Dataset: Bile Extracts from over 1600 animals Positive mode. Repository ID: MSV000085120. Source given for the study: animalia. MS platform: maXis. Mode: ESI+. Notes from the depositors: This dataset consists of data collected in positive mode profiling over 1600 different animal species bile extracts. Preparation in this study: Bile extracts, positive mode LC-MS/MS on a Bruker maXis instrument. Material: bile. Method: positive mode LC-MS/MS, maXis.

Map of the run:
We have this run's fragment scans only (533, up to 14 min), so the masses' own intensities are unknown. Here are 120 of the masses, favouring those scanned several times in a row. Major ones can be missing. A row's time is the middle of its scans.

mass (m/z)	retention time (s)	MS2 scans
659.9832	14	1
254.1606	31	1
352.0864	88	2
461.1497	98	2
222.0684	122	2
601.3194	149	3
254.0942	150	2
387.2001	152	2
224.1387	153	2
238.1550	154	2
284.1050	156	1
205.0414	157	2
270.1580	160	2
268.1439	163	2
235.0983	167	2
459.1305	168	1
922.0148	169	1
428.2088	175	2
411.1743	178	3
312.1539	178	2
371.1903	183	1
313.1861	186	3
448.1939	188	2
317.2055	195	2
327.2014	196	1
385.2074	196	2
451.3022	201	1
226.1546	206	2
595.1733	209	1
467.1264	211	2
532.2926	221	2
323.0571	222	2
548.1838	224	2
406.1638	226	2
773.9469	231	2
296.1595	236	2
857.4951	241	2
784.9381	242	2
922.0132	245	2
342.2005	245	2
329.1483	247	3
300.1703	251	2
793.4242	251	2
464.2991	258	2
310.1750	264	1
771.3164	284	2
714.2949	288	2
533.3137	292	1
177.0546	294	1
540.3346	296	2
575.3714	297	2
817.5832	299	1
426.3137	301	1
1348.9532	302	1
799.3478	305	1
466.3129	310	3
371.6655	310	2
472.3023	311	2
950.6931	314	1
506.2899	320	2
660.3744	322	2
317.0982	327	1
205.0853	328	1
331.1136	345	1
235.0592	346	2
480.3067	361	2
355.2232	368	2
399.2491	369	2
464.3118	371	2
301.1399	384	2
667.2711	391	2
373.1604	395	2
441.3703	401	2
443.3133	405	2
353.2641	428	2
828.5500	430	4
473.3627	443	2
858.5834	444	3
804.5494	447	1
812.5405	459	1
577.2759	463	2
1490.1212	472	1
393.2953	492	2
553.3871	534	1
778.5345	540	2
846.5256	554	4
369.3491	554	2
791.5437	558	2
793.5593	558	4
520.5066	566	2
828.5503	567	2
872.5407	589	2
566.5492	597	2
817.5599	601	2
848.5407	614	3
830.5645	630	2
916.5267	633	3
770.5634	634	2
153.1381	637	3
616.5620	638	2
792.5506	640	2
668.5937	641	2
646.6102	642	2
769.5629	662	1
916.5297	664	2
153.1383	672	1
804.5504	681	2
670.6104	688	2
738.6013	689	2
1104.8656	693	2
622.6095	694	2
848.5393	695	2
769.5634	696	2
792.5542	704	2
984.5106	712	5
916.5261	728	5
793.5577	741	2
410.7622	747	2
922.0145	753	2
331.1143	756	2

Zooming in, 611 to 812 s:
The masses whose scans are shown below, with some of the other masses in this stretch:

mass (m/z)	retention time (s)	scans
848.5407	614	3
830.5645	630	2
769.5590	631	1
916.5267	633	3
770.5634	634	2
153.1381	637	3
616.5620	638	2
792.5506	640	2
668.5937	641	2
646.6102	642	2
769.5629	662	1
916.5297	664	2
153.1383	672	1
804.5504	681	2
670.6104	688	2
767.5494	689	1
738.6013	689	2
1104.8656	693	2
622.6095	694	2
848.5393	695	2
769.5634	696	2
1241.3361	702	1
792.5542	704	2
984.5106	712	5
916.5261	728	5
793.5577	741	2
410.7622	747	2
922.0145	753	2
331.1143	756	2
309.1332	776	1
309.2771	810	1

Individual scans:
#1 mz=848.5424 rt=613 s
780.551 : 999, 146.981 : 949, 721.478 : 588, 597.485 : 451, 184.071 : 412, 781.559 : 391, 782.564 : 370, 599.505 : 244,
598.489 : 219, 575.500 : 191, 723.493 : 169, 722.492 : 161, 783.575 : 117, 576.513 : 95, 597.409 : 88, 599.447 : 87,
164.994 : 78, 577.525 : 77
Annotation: Ion formula probably C45H80NNaO10P+. This ion alone may not settle the call.
Peak assignments:
- m/z 146.981 C2H5NaO4P+
- m/z 576.513 C40H66NO+
- m/z 599.505 C42H65NO+•
- m/z 781.559 C44H80NO8P+•

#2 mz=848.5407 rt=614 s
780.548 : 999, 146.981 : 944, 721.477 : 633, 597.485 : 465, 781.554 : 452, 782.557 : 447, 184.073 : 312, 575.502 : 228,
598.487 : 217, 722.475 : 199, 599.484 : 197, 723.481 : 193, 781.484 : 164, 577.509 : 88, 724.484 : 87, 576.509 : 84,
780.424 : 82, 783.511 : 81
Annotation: Ion formula probably C45H80NNaO10P+. This ion alone may not settle the call.
Peak assignments:
- m/z 146.981 C2H5NaO4P+
- m/z 575.502 C37H67O4+
- m/z 781.554 C44H80NO8P+•

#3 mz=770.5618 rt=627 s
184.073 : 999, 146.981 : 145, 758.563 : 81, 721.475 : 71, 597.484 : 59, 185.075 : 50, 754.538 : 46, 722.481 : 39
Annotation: C43H81NO8P+; most likely C43H80NO8P as [M+H]+. No structure assigned. Class: Glycerophospholipids. This scan alone may not settle the call.
Peak assignments:
- m/z 184.073 C5H15NO4P+
- m/z 597.484 C32H70O7P+
- m/z 754.538 C42H77NO8P+

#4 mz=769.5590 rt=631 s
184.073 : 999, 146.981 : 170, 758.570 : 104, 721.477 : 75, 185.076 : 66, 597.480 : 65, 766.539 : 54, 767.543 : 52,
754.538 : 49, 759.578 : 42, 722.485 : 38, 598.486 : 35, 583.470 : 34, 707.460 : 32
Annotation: Ion formula probably C43H79NO8P+.

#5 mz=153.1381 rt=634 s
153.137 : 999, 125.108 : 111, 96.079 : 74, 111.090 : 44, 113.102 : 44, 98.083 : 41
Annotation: The ion is C9H17N2+. This scan alone may not settle the call.

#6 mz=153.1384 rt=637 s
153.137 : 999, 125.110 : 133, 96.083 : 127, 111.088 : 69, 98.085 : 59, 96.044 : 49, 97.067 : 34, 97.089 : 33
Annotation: The ion is C9H17N2+. This scan alone may not settle the call.

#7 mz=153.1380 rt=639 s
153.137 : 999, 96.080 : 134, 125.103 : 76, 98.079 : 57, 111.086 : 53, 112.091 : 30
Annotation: The ion is C9H17N2+. This scan alone may not settle the call.

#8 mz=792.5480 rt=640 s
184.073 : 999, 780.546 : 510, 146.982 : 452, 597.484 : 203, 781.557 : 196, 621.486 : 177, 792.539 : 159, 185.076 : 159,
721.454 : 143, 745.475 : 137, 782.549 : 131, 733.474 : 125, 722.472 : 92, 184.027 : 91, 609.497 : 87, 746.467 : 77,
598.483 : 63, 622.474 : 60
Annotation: Ion formula probably C45H79NO8P+.
Peak assignments:
- m/z 184.073 C5H15NO4P+
- m/z 598.483 C38H64NO4+
- m/z 609.497 C37H70O4P+
- m/z 622.474 C33H69NO7P+
- m/z 722.472 C40H69NO8P+
- m/z 733.474 C42H70O8P+

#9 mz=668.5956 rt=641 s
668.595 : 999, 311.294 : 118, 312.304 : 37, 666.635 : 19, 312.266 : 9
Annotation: Ion formula probably C44H78NO3+. This scan alone may not settle the call.
Peak assignments:
- m/z 311.294 C20H39O2+
- m/z 312.266 C22H34N+
- m/z 668.595 C44H78NO3+ precursor

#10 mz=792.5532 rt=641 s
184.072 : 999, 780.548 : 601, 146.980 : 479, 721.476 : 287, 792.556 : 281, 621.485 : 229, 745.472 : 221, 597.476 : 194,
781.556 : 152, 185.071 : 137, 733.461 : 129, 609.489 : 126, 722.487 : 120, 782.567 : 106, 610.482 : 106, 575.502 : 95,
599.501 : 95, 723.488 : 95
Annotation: Ion formula probably C45H79NO8P+.
Peak assignments:
- m/z 184.072 C5H15NO4P+
- m/z 575.502 C37H67O4+
- m/z 599.501 C39H67O4+
- m/z 609.489 C43H63NO+•
- m/z 721.476 C41H70O8P+
- m/z 722.487 C44H69NO5P+
- m/z 723.488 C41H72O8P+
- m/z 792.556 C45H79NO8P+ precursor

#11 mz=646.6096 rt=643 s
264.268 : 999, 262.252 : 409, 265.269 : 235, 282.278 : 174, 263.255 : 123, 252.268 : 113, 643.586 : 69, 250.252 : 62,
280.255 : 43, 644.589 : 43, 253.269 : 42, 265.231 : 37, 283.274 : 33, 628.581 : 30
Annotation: Lipid: Cer 42:3;O2 (C42H79NO3, [M+H]+).
Peak assignments:
- m/z 250.252 C17H32N+
- m/z 252.268 C17H34N+
- m/z 262.252 C18H32N+
- m/z 264.268 C18H34N+
- m/z 282.278 C18H36NO+

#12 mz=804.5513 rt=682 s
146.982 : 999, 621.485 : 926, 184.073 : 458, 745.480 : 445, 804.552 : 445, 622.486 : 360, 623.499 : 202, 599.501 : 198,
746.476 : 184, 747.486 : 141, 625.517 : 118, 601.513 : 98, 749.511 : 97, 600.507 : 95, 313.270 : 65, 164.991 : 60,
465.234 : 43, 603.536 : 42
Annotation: A weak lead: PC 36:4, C44H80NO8P, [M+Na]+.
Peak assignments:
- m/z 146.982 C2H5NaO4P+
- m/z 164.991 C2H7NaO5P+
- m/z 749.511 C43H74O8P+
- m/z 804.552 C44H80NNaO8P+ precursor

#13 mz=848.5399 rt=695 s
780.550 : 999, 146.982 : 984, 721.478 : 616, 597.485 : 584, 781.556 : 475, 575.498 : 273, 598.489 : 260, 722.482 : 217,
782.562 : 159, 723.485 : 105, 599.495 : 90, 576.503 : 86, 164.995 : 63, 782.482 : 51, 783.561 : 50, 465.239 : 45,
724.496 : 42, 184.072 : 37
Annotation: Ion formula probably C45H80NNaO10P+. This ion alone may not settle the call.
Peak assignments:
- m/z 146.982 C2H5NaO4P+

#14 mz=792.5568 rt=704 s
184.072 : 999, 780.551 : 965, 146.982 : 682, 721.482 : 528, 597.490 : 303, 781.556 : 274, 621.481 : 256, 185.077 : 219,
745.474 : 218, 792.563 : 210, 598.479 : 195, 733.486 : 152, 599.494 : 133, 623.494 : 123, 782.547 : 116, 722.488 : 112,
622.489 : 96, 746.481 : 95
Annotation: Ion formula probably C45H79NO8P+.
Peak assignments:
- m/z 184.072 C5H15NO4P+
- m/z 597.490 C42H63NO+•
- m/z 621.481 C34H70O7P+
- m/z 722.488 C44H69NO5P+

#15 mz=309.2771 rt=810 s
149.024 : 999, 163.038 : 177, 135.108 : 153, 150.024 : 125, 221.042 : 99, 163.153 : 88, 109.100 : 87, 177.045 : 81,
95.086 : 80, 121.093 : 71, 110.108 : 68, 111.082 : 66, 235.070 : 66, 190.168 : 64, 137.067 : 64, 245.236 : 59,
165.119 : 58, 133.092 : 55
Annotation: Small ions: 109.100 C8H13+, 95.086 C7H11+.

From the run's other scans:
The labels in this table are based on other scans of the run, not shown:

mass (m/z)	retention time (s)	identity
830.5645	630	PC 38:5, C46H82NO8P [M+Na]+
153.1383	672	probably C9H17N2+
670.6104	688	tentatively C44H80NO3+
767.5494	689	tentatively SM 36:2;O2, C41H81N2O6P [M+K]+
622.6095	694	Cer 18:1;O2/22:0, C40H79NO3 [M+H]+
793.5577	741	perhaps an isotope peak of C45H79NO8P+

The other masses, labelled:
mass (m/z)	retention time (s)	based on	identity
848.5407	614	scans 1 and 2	tentatively C45H80NNaO10P+
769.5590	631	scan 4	perhaps an isotope peak of C43H79NO8P+
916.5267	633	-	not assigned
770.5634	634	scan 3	probably C43H80NO8P [M+H]+
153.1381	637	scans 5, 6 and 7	probably C9H17N2+
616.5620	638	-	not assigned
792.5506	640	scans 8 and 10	tentatively C45H79NO8P+
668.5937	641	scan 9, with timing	tentatively C44H78NO3+, though it may just be [M+Na]+ of the molecule that gives 646.6102 (Cer 42:3;O2)
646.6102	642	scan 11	Cer 42:3;O2, C42H79NO3 [M+H]+
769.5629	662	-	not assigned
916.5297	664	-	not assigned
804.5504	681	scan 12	tentatively PC 36:4, C44H80NO8P [M+Na]+
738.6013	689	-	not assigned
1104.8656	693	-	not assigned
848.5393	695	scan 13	tentatively C45H80NNaO10P+
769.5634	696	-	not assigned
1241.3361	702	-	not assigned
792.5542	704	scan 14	tentatively C45H79NO8P+
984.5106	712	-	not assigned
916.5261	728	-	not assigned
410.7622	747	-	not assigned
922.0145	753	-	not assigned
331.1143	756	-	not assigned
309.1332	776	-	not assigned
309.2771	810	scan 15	not assigned